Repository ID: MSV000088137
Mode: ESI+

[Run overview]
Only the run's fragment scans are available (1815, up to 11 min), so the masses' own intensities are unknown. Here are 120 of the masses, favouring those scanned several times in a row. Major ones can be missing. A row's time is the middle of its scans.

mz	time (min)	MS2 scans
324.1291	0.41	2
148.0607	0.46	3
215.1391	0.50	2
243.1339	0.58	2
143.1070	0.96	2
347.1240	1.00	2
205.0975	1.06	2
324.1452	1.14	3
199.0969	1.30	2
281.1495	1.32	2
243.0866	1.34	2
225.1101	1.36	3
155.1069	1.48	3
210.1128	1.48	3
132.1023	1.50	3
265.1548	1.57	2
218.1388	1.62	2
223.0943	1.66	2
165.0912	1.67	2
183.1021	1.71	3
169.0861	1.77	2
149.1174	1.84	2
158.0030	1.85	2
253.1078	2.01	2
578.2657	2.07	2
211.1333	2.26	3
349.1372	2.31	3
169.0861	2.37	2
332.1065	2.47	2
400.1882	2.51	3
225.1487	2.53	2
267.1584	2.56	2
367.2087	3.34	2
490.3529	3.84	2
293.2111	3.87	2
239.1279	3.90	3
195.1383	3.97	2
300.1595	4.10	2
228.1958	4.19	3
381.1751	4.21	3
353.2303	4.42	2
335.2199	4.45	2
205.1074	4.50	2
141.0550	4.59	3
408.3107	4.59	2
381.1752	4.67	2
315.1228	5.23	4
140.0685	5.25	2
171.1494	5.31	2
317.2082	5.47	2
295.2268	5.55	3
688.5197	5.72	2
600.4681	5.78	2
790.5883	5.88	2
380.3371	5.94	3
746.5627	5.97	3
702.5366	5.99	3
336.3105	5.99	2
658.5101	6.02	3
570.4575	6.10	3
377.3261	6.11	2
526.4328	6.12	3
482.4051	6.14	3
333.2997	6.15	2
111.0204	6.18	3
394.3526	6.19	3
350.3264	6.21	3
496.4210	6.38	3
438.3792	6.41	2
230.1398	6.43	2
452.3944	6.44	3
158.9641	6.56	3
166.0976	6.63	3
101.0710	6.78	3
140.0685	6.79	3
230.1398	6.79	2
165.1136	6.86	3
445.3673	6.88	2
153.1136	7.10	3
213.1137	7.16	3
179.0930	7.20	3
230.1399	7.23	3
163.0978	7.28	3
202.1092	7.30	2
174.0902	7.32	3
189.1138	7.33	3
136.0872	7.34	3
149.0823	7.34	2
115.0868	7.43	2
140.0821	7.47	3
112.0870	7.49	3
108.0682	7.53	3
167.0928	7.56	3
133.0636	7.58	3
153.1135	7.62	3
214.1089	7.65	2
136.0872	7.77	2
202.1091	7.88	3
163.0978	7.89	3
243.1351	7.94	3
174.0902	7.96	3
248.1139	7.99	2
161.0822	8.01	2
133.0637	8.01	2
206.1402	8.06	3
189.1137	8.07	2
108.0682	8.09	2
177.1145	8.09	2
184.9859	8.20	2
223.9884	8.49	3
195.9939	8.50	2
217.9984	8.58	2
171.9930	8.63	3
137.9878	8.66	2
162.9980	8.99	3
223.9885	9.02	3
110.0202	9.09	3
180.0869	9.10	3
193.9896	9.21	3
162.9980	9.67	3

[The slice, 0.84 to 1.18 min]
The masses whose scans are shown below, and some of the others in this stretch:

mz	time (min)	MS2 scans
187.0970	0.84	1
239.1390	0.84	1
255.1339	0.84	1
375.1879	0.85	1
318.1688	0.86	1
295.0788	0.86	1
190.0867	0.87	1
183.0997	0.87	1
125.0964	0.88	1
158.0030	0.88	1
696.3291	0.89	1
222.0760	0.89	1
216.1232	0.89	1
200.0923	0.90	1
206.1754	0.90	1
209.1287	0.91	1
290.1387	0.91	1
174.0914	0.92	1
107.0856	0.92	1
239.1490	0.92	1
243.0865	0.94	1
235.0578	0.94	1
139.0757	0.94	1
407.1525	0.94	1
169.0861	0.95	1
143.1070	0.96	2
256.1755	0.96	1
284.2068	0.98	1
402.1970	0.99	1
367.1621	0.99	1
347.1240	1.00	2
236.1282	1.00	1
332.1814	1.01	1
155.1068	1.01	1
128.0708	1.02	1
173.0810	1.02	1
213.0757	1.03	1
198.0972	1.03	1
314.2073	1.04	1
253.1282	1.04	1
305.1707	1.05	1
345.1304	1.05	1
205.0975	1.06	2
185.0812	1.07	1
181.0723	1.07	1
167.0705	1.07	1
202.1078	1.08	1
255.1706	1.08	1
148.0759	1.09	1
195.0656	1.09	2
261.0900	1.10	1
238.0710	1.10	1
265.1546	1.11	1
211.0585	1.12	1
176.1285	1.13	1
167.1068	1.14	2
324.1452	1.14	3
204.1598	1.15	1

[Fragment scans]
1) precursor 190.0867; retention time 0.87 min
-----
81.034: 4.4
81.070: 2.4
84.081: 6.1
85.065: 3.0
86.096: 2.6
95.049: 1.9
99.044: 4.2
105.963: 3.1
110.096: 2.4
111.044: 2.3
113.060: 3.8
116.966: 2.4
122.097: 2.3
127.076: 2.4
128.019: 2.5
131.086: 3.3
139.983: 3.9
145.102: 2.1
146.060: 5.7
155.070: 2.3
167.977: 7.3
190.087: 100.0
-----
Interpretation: Best ion formula, uncertain: C11H12NO2+. This scan alone may not settle the call.

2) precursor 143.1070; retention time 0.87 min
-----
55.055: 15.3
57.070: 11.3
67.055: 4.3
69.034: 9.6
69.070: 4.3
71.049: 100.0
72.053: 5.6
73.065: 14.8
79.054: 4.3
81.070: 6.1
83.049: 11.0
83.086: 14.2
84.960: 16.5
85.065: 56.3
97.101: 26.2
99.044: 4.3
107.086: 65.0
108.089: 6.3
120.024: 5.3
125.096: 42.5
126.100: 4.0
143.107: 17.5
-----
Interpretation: C8H15O2+; most likely C8H14O2 as [M+H]+. No structure assigned. (p = 0.89).
Peaks:
- 55.055 C4H7+ loss of C4H8O2
- 57.070 C4H9+ loss of C4H6O2
- 67.055 C5H7+ loss of C3H8O2
- 69.034 C4H5O+ loss of C4H10O
- 69.070 C5H9+ loss of C3H6O2
- 71.049 C4H7O+ loss of C4H8O
- 73.065 C4H9O+ loss of C4H6O
- 79.054 C6H7+
- 81.070 C6H9+ loss of C2H6O2
- 83.049 C5H7O+ loss of C3H8O
- 83.086 C6H11+ loss of C2H4O2
- 85.065 C5H9O+ loss of C3H6O
- 97.101 C7H13+ loss of CH2O2
- 99.044 C5H7O2+ loss of C3H8
- 107.086 C8H11+ loss of 2 H2O
- 125.096 C8H13O+ loss of H2O
- 143.107 C8H15O2+ (precursor)

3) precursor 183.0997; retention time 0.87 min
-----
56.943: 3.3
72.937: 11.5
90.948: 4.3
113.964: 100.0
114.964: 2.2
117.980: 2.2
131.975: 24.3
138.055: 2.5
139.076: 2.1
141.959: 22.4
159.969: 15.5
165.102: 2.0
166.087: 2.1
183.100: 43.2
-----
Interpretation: Reads as inorganic or metal-containing ion. This scan alone may not settle the call. (p = 0.78)

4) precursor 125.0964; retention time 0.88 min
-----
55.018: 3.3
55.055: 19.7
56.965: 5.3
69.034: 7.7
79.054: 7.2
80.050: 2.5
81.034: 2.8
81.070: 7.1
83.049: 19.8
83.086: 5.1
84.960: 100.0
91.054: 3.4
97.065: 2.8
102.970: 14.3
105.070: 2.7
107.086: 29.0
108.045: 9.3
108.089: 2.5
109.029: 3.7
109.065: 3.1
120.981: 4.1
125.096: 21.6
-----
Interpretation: Appears at about the same time as scan 2, and the two masses fit one molecule, C8H14O2, as [M+H]+ there and [M+H-H2O]+ here. That would make the ion C8H13O+.

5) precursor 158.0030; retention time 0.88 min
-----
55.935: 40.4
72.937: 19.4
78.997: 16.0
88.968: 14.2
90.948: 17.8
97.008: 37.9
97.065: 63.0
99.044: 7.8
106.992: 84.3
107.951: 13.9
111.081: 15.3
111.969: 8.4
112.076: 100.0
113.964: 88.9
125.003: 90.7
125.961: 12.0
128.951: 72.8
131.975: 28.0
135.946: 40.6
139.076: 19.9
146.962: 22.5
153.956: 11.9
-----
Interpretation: Reads as iron adduct ion (FeC5H10O2+). (p = 0.96)

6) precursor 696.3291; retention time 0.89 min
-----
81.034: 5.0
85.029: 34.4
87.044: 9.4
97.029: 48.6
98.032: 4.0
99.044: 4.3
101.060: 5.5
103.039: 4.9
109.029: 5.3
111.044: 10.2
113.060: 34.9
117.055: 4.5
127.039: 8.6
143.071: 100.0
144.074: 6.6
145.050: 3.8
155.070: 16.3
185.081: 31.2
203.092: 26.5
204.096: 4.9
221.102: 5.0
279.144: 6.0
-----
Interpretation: C27H54NO19+; most likely C27H50O19 as [M+NH4]+. No structure assigned. (p = 0.81).
Peaks:
- 81.034 C5H5O+
- 85.029 C4H5O2+
- 87.044 C4H7O2+
- 97.029 C5H5O2+
- 99.044 C5H7O2+
- 101.060 C5H9O2+
- 103.039 C4H7O3+
- 109.029 C6H5O2+
- 111.044 C6H7O2+
- 113.060 C6H9O2+
- 117.055 C5H9O3+
- 127.039 C6H7O3+
- 143.071 C7H11O3+
- 155.070 C8H11O3+
- 185.081 C9H13O4+
- 203.092 C9H15O5+
- 221.102 C9H17O6+
- 279.144 C12H23O7+

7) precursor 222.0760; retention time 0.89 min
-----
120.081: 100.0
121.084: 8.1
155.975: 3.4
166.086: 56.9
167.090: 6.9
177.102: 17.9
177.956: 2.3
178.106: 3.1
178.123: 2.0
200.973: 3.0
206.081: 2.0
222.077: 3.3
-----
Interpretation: [M+H]+ of C11H11NO4, probably 2-(oxaldehydoylamino)-3-phenylpropanoic acid, O=CC(=O)NC(Cc1ccccc1)C(=O)O. (p = 0.71).
Possible structures for C11H11NO4 [M+H]+ (probability):
- 2-(oxaldehydoylamino)-3-phenylpropanoic acid, O=CC(=O)NC(Cc1ccccc1)C(=O)O (0.71)
- something else (0.29)
Peaks:
- 120.081 C8H10N+ phenylalanine immonium
- 166.086 C9H12NO2+ (*NC(Cc1ccccc1)C(=O)O)
- 222.077 C11H12NO4+ (precursor)

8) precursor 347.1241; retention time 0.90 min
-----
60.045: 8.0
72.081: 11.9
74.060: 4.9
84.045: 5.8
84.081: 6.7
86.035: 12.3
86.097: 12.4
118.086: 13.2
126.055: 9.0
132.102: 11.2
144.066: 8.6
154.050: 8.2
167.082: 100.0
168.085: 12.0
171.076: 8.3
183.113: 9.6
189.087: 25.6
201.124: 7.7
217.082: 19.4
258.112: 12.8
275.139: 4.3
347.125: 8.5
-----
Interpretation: C17H19N2O6+; most likely C17H18N2O6 as [M+H]+. No structure assigned. (p = 0.73).
Peaks:
- 60.045 C2H6NO+
- 72.081 C4H10N+
- 74.060 C3H8NO+
- 84.045 C4H6NO+
- 84.081 C5H10N+
- 86.097 C5H12N+
- 118.086 C5H12NO2+
- 126.055 C6H8NO2+
- 144.066 C6H10NO3+
- 154.050 C7H8NO3+ loss of C10H11NO3
- 167.082 C8H11N2O2+ loss of C9H8O4
- 171.076 C7H11N2O3+ loss of C10H8O3
- 183.113 C9H15N2O2+ loss of C8H4O4
- 189.087 C7H13N2O4+ loss of C10H6O2
- 217.082 C8H13N2O5+ loss of C9H6O
- 258.112 C15H16NO3+ loss of C2H3NO3
- 275.139 C15H19N2O3+ loss of C2O3
- 347.125 C17H19N2O6+ (precursor)

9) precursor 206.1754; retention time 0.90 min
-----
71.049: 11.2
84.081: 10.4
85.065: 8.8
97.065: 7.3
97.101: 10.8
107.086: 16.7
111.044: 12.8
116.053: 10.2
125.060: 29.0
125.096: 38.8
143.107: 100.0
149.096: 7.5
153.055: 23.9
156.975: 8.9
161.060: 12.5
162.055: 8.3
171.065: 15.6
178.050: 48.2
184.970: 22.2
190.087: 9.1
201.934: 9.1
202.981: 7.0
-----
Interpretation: C10H24NO3+; most likely C10H20O3 as [M+NH4]+. No structure assigned. (p = 0.81).
Peaks:
- 71.049 C4H7O+
- 85.065 C5H9O+
- 97.065 C6H9O+
- 97.101 C7H13+
- 107.086 C8H11+
- 125.096 C8H13O+
- 143.107 C8H15O2+

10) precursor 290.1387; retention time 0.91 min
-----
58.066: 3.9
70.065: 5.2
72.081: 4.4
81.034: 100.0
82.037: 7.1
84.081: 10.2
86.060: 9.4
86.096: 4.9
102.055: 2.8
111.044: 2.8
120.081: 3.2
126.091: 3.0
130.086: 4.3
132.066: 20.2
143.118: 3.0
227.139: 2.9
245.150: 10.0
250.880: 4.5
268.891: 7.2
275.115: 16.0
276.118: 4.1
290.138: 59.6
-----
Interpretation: Best ion formula, uncertain: C16H20NO4+. (p = 0.81).
Peaks:
- 70.065 C4H8N+
- 72.081 C4H10N+
- 81.034 C5H5O+
- 84.081 C5H10N+
- 86.060 C4H8NO+
- 86.096 C5H12N+
- 130.086 C6H12NO2+ loss of C10H8O2
- 132.066 C5H10NO3+ loss of C11H10O
- 275.115 C15H17NO4+•
- 290.138 C16H20NO4+ (precursor)

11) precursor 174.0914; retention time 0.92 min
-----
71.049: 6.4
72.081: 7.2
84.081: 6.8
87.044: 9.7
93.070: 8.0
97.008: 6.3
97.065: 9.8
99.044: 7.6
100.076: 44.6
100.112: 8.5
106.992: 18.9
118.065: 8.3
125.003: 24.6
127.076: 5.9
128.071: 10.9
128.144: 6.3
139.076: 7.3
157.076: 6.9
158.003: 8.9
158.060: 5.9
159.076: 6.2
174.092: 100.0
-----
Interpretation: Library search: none. No formula scored well. Low-mass fragments fit 118.065 C8H8N+, 100.112 C6H14N+, 93.070 C7H9+.

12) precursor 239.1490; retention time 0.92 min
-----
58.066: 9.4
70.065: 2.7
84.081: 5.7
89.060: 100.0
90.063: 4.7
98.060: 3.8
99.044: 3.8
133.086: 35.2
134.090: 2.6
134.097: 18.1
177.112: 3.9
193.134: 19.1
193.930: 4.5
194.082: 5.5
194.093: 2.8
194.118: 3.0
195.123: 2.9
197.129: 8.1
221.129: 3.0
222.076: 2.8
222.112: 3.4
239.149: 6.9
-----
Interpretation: Tentatively pentaethylene glycol, OCCOCCOCCOCCOCCO (C10H22O6, [M+H]+). (p = 0.69).
Possible structures for C10H22O6 [M+H]+ (probability):
- pentaethylene glycol, OCCOCCOCCOCCOCCO (0.69)
- something else (0.31)
Peaks:
- 89.060 C4H9O2+ loss of C6H14O4
- 133.086 C6H13O3+ loss of C4H10O3
- 239.149 C10H23O6+ (precursor)

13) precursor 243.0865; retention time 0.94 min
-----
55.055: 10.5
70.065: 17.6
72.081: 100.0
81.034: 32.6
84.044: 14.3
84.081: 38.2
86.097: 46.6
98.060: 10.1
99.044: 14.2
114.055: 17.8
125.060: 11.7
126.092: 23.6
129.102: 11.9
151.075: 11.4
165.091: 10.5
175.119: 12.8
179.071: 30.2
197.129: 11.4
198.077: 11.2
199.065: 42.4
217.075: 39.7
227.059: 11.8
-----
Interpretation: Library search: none. No formula scored well. Precursor loses CH2O2 + H2O to 179.071, C6H10O5 to 81.034. Low-mass fragments fit 151.075 C9H11O2+, 125.060 C7H9O2+, 114.055 C5H8NO2+, 99.044 C5H7O2+, 98.060 C5H8NO+, 84.081 C5H10N+, 84.044 C4H6NO+, 81.034 C5H5O+, 72.081 C4H10N+, 70.065 C4H8N+, 55.055 C4H7+.

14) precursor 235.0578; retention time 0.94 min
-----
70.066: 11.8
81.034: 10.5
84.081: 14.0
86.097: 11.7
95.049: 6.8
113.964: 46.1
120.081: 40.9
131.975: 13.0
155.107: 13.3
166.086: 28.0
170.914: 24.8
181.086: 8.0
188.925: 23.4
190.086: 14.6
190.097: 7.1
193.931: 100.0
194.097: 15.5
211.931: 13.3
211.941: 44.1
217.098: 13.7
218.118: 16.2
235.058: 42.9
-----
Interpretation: Reads as inorganic or metal-containing ion. This scan alone may not settle the call. (p = 0.78)

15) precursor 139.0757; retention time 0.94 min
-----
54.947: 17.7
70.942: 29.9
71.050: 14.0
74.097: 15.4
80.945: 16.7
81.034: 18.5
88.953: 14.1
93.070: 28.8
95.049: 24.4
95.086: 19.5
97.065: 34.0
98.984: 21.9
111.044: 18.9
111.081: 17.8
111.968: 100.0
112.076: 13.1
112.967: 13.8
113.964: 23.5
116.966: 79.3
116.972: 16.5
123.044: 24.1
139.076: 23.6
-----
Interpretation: Best ion formula, uncertain: C8H11O2+. Another ion of the same compound would help confirm this. Much of the strong signal is not assigned to this ion.

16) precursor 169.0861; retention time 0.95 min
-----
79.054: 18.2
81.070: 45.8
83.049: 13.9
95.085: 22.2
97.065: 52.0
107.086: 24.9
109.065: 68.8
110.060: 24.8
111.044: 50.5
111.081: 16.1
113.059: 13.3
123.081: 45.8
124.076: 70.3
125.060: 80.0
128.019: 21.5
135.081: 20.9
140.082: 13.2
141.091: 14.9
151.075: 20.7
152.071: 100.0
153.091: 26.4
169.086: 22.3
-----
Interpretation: C9H13O3+; most likely C9H12O3 as [M+H]+. No structure assigned. (p = 0.85).
Peaks:
- 79.054 C6H7+ loss of C3H6O3
- 81.070 C6H9+ loss of C3H4O3
- 83.049 C5H7O+ loss of C4H6O2
- 95.085 C7H11+ loss of C2H2O3
- 97.065 C6H9O+ loss of C3H4O2
- 107.086 C8H11+ loss of CH2O3
- 109.065 C7H9O+ loss of C2H4O2
- 111.044 C6H7O2+ loss of C3H6O
- 111.081 C7H11O+ loss of C2H2O2
- 123.081 C8H11O+ loss of CH2O2
- 125.060 C7H9O2+ loss of C2H4O
- 141.091 C8H13O2+ loss of CO
- 151.075 C9H11O2+ loss of H2O
- 169.086 C9H13O3+ (precursor)

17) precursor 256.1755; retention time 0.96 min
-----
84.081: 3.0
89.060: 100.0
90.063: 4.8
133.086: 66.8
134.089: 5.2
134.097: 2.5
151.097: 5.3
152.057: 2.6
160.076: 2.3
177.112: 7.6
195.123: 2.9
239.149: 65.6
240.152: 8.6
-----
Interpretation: Comes out with scan 12, and the two masses fit one molecule, C10H22O6, as [M+H]+ there and [M+NH4]+ here. Best structure, with high confidence: pentaethylene glycol, OCCOCCOCCOCCOCCO (C10H22O6, [M+NH4]+). (p = 0.90). Likely class: Organooxygen compounds.
Possible structures for C10H22O6 [M+NH4]+ (probability):
- pentaethylene glycol, OCCOCCOCCOCCOCCO (0.90)
- something else (0.10)
Peaks:
- 89.060 C4H9O2+ (*CCOCCO)
- 133.086 C6H13O3+ (*CCOCCOCCO)
- 151.097 C6H15O4+ (*OCCOCCOCCO)
- 177.112 C8H17O4+ (*CCOCCOCCOCCO)
- 239.149 C10H23O6+ loss of NH3

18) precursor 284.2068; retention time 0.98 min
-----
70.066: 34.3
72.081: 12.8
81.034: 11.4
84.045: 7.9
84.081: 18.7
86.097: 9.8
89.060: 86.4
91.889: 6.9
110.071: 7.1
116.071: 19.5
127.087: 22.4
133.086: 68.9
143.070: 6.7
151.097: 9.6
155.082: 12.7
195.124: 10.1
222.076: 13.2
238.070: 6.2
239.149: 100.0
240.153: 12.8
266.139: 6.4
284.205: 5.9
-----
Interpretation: Ion formula C12H30NO6+; adduct and structure open. This scan alone may not settle the call. (p = 0.96).
Peaks:
- 81.034 C5H5O+
- 89.060 C4H9O2+
- 133.086 C6H13O3+
- 143.070 C7H11O3+
- 151.097 C6H15O4+ loss of C6H15NO2
- 195.124 C8H19O5+ loss of C4H11NO
- 239.149 C10H23O6+ loss of C2H7N
- 284.205 C12H30NO6+ (precursor)

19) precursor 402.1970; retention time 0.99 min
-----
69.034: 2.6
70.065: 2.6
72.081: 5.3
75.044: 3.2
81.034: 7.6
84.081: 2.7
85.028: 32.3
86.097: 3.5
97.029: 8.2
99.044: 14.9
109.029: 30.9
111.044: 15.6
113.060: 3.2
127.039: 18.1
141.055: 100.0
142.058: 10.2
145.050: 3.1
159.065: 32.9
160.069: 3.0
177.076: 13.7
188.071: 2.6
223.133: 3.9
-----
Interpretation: C15H32NO11+; most likely C15H28O11 as [M+NH4]+. No structure assigned. (p = 0.98).
Peaks:
- 81.034 C5H5O+
- 85.028 C4H5O2+
- 97.029 C5H5O2+
- 99.044 C5H7O2+
- 109.029 C6H5O2+
- 111.044 C6H7O2+
- 127.039 C6H7O3+
- 141.055 C7H9O3+
- 159.065 C7H11O4+
- 177.076 C7H13O5+

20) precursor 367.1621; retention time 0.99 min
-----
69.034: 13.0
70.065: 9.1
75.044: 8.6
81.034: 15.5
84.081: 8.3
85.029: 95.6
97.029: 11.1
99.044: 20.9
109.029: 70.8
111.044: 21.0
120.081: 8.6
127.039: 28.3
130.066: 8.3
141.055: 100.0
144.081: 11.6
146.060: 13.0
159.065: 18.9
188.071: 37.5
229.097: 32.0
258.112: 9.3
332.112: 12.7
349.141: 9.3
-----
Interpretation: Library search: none. No formula scored well. Low-mass fragments fit 144.081 C10H10N+, 141.055 C7H9O3+, 130.066 C9H8N+, 127.039 C6H7O3+, 120.081 C8H10N+, 111.044 C6H7O2+, 109.029 C6H5O2+, 99.044 C5H7O2+, 97.029 C5H5O2+, 85.029 C4H5O2+, 84.081 C5H10N+, 81.034 C5H5O+, 75.044 C3H7O2+, 70.065 C4H8N+, 69.034 C4H5O+.

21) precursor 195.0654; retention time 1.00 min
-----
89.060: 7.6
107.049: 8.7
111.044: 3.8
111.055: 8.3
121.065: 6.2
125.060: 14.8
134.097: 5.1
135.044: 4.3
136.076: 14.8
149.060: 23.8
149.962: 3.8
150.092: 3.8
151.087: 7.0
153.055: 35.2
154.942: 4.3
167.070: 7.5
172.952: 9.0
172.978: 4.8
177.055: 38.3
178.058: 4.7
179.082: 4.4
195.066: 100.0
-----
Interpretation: C10H11O4+; most likely C10H10O4 as [M+H]+. No structure assigned. (p = 0.81).
Peaks:
- 107.049 C7H7O+ loss of C3H4O3
- 111.044 C6H7O2+ loss of C4H4O2
- 121.065 C8H9O+ loss of C2H2O3
- 125.060 C7H9O2+ loss of C3H2O2
- 135.044 C8H7O2+ loss of C2H4O2
- 149.060 C9H9O2+ loss of CH2O2
- 153.055 C8H9O3+ loss of C2H2O
- 167.070 C9H11O3+ loss of CO
- 177.055 C10H9O3+ loss of H2O
- 195.066 C10H11O4+ (precursor)

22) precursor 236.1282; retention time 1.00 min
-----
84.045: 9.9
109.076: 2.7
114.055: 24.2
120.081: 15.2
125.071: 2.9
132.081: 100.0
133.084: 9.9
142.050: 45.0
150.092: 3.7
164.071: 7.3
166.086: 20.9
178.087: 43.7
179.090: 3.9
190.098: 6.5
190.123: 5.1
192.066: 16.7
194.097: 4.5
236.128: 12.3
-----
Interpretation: Tentatively 2-(3-oxobutylamino)-3-phenylpropanoic acid, CC(=O)CCNC(Cc1ccccc1)C(=O)O (C13H17NO3, [M+H]+). (p = 0.55).
Possible structures for C13H17NO3 [M+H]+ (probability):
- 2-(3-oxobutylamino)-3-phenylpropanoic acid, CC(=O)CCNC(Cc1ccccc1)C(=O)O (0.55)
- something else (0.45)
Peaks:
- 84.045 C4H6NO+ loss of C9H12O2
- 114.055 C5H8NO2+ loss of C8H10O
- 120.081 C8H10N+ loss of C5H8O3
- 132.081 C9H10N+ loss of C4H8O3
- 142.050 C6H8NO3+ loss of C7H10
- 164.071 C9H10NO2+ loss of C4H8O
- 166.086 C9H12NO2+ loss of C4H6O
- 178.087 C10H12NO2+ loss of C3H6O
- 190.123 C12H16NO+ loss of CH2O2
- 192.066 C10H10NO3+ loss of C3H8
- 236.128 C13H18NO3+ (precursor)

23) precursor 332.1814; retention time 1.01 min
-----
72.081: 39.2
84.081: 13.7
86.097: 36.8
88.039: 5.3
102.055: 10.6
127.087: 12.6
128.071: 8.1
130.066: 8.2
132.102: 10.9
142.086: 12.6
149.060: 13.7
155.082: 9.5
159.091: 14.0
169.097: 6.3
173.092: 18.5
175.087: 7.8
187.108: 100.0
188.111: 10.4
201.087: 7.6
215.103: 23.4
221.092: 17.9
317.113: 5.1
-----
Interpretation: Tentatively Asp-Val-Val, CC(C)C(NC(=O)C(NC(=O)C(N)CC(=O)O)C(C)C)C(=O)O or a related isomer (C14H25N3O6, [M+H]+). (p = 0.59).
Peaks:
- 72.081 C4H10N+
- 84.081 C5H10N+
- 86.097 C5H12N+
- 88.039 C3H6NO2+
- 102.055 C4H8NO2+
- 127.087 C6H11N2O+
- 128.071 C6H10NO2+
- 130.066 C9H8N+
- 132.102 C6H14NO2+
- 142.086 C7H12NO2+ loss of C7H14N2O4
- 149.060 C9H9O2+
- 155.082 C7H11N2O2+ loss of C7H15NO4
- 159.091 C10H11N2+
- 169.097 C8H13N2O2+ loss of C6H13NO4
- 173.092 C7H13N2O3+ loss of C7H13NO3
- 175.087 C10H11N2O+
- 187.108 C8H15N2O3+ loss of C6H11NO3
- 201.087 C8H13N2O4+ loss of C6H13NO2
- 215.103 C9H15N2O4+ loss of C5H11NO2
- 221.092 C11H13N2O3+

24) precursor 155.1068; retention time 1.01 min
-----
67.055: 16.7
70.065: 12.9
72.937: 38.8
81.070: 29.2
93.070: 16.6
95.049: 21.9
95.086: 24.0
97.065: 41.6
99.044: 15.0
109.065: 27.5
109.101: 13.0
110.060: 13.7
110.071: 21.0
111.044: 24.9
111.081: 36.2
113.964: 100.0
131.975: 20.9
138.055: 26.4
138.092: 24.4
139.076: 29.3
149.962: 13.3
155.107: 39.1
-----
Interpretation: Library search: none. No formula scored well. Precursor loses CH2O2 to 109.101, C2H6O to 109.065, C4H8 to 99.044, C2H4O2 to 95.086. Low-mass fragments fit 139.076 C8H11O2+, 111.081 C7H11O+, 111.044 C6H7O2+, 110.071 C5H8N3+, 110.060 C6H8NO+, 109.101 C8H13+, 109.065 C7H9O+, 99.044 C5H7O2+, 97.065 C6H9O+, 95.086 C7H11+, 95.049 C6H7O+, 93.070 C7H9+, 81.070 C6H9+, 67.055 C5H7+.

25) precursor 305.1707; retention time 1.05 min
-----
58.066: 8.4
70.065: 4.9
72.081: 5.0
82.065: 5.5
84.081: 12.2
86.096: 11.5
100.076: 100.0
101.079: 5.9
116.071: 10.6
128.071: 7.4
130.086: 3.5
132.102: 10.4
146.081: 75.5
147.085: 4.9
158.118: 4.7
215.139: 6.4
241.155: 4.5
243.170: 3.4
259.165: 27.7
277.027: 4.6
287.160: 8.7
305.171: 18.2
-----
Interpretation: C13H25N2O6+; most likely C13H24N2O6 as [M+H]+. No structure assigned. (p = 0.98). Likely class: Carboxylic acids and derivatives.
Possible structures for C13H24N2O6 [M+H]+ (probability):
- CCC(C)C(NC(=O)C(NC(C)C(=O)O)C(C)O)C(=O)O (in silico) (0.05)
- CCC(C)C(NC(=O)C(C)NC(C(=O)O)C(C)O)C(=O)O (in silico) (0.05)
- something else (0.90)
Peaks:
- 58.066 C3H8N+
- 70.065 C4H8N+
- 72.081 C4H10N+
- 82.065 C5H8N+
- 84.081 C5H10N+
- 86.096 C5H12N+
- 100.076 C5H10NO+
- 116.071 C5H10NO2+ loss of C8H15NO4
- 128.071 C6H10NO2+ loss of C7H15NO4
- 132.102 C6H14NO2+ loss of C7H11NO4
- 146.081 C6H12NO3+ loss of C7H13NO3
- 158.118 C8H16NO2+ loss of C5H9NO4
- 215.139 C10H19N2O3+ loss of C3H6O3
- 241.155 C12H21N2O3+ loss of CH2O2 + H2O
- 259.165 C12H23N2O4+ loss of CH2O2
- 287.160 C13H23N2O5+ loss of H2O
- 305.171 C13H25N2O6+ (precursor)

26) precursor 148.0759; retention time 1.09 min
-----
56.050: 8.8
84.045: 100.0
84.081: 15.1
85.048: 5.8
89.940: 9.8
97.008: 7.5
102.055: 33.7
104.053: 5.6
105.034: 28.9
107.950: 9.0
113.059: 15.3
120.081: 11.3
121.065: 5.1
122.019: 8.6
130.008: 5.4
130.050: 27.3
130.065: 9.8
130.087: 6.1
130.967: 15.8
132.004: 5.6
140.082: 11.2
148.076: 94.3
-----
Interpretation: C9H10NO+; most likely C9H9NO as [M+H]+. No structure assigned. (p = 0.73).
Possible structures for C9H9NO [M+H]+ (probability):
- 3-methyl-2-oxindole, CC1C(O)=Nc2ccccc21 (0.13)
- something else (0.87)
Peaks:
- 56.050 C3H6N+ loss of C6H4O
- 84.045 C4H6NO+ loss of C5H4
- 105.034 C7H5O+ loss of C2H5N
- 120.081 C8H10N+ loss of CO
- 121.065 C8H9O+ loss of HCN
- 130.065 C9H8N+ loss of H2O
- 148.076 C9H10NO+ (precursor)

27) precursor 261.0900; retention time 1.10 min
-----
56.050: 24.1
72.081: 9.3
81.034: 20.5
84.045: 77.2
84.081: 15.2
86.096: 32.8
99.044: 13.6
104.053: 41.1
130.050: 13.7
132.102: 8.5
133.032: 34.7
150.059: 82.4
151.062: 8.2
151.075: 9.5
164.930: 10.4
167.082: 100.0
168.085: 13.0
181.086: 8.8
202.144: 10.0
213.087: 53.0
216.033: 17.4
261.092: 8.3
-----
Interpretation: C10H17N2O4S+; most likely C10H16N2O4S as [M+H]+. No structure assigned. (p = 0.81). Likely class: Carboxylic acids and derivatives.
Peaks:
- 56.050 C3H6N+
- 72.081 C4H10N+ loss of C6H7NO4S
- 81.034 C5H5O+ loss of C5H12N2O3S
- 84.045 C4H6NO+ loss of C6H11NO3S
- 84.081 C5H10N+ loss of C5H7NO4S
- 86.096 C5H12N+ loss of C5H5NO4S
- 99.044 C5H7O2+ loss of C5H10N2O2S
- 104.053 C4H10NS+ loss of C6H7NO4
- 130.050 C5H8NO3+ loss of C5H9NOS
- 132.102 C6H14NO2+ loss of C4H3NO2S
- 133.032 C5H9O2S+ loss of C5H8N2O2
- 150.059 C5H12NO2S+ loss of C5H5NO2
- 151.075 C9H11O2+ loss of CH6N2O2S
- 167.082 C8H11N2O2+ loss of C2H6O2S
- 181.086 C10H13O3+ loss of H4N2OS
- 213.087 C9H13N2O4+ loss of CH4S
- 216.033 C8H10NO4S+ loss of C2H7N
- 261.092 C10H17N2O4S+ (precursor)

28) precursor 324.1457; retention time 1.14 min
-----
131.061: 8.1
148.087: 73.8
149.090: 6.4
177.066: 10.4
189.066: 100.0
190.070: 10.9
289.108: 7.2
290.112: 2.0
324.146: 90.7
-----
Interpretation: Tentatively Cn1c(CNc2ccc(C(=N)N)cc2)nc2cc(C(=O)O)ccc21 or a related isomer (C17H17N5O2, [M+H]+). (p = 0.52).
Possible structures for C17H17N5O2 [M+H]+ (probability):
- Cn1c(CNc2ccc(C(=N)N)cc2)nc2cc(C(=O)O)ccc21 (0.37)
- something else (0.63)
Peaks:
- 131.061 C8H7N2+ loss of C9H11N3O2
- 148.087 C8H10N3+ loss of C9H8N2O2
- 177.066 C9H9N2O2+ loss of C8H9N3
- 189.066 C10H9N2O2+ loss of C7H9N3
- 289.108 C17H13N4O+ loss of H2O + NH3
- 324.146 C17H18N5O2+ (precursor)

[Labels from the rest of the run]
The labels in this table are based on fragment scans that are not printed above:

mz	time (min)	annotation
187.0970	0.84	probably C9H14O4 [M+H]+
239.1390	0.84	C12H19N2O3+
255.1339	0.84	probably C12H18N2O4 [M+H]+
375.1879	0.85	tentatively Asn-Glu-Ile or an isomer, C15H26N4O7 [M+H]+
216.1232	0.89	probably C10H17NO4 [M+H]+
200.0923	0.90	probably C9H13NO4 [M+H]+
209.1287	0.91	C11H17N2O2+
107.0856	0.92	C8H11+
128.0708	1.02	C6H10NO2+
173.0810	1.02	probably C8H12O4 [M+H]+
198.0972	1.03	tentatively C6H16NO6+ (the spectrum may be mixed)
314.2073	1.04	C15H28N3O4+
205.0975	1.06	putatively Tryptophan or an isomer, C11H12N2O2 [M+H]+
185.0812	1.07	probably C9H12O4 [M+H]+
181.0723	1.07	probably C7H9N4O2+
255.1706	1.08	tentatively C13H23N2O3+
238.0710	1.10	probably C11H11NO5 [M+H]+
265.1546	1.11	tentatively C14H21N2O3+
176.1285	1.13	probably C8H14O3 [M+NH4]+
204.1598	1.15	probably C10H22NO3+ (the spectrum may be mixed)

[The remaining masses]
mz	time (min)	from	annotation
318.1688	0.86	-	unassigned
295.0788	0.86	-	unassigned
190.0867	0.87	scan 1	tentatively C11H12NO2+
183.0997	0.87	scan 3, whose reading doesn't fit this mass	unassigned
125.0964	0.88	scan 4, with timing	probably [M+H-H2O]+ of the molecule that gives 143.1070 (C8H14O2)
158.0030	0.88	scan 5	probably an iron adduct ion
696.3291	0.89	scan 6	probably C27H50O19 [M+NH4]+
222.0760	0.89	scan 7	likely 2-(oxaldehydoylamino)-3-phenylpropanoic acid, C11H11NO4 [M+H]+
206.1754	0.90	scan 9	probably C10H20O3 [M+NH4]+
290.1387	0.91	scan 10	tentatively C16H20NO4+
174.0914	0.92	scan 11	unassigned
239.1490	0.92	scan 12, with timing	probably [M+H]+ of the molecule that gives 256.1755 (pentaethylene glycol), usually a lab contaminant
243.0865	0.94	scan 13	unassigned
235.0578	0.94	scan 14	probably an inorganic or metal-containing ion
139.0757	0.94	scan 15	tentatively C8H11O2+ (the spectrum may be mixed)
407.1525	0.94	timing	probably [M+Na]+ of the molecule that gives 402.1970 (C15H28O11)
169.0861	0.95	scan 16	probably C9H12O3 [M+H]+
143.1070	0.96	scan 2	probably C8H14O2 [M+H]+
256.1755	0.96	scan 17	pentaethylene glycol, C10H22O6 [M+NH4]+, usually a lab contaminant
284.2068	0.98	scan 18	probably C12H30NO6+
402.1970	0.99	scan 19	probably C15H28O11 [M+NH4]+
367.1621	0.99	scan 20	unassigned
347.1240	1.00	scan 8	probably C17H18N2O6 [M+H]+
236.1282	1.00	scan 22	tentatively 2-(3-oxobutylamino)-3-phenylpropanoic acid, C13H17NO3 [M+H]+
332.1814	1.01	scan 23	tentatively Asp-Val-Val or an isomer, C14H25N3O6 [M+H]+
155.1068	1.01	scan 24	unassigned
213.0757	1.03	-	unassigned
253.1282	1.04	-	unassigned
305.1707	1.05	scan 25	probably C13H24N2O6 [M+H]+
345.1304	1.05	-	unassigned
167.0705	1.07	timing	probably [M+H-H2O]+ of the molecule that gives 185.0812 (C9H12O4)
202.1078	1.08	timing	probably [M+NH4]+ of the molecule that gives 185.0812 (C9H12O4)
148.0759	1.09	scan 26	probably C9H9NO [M+H]+
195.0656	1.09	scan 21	probably C10H10O4 [M+H]+
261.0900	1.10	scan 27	probably C10H16N2O4S [M+H]+
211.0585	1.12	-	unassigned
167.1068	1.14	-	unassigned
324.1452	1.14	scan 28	tentatively Cn1c(CNc2ccc(C(=N)N)cc2)nc2cc(C(=O)O)ccc21 or an isomer, C17H17N5O2 [M+H]+

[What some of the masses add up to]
- At 0.96 min, 2 masses probably come from one molecule, C8H14O2: 143.1070 [M+H]+ and 125.0964 [M+H-H2O]+.
- At 0.96 min, 2 masses probably come from one molecule, pentaethylene glycol (C10H22O6), usually a lab contaminant: 256.1755 [M+NH4]+ and 239.1490 [M+H]+.
- At 0.99 min, 2 masses probably come from one molecule, C15H28O11: 402.1970 [M+NH4]+ and 407.1525 [M+Na]+.
- At 1.07 min, 3 masses probably come from one molecule, C9H12O4: 185.0812 [M+H]+, 202.1078 [M+NH4]+ and 167.0705 [M+H-H2O]+.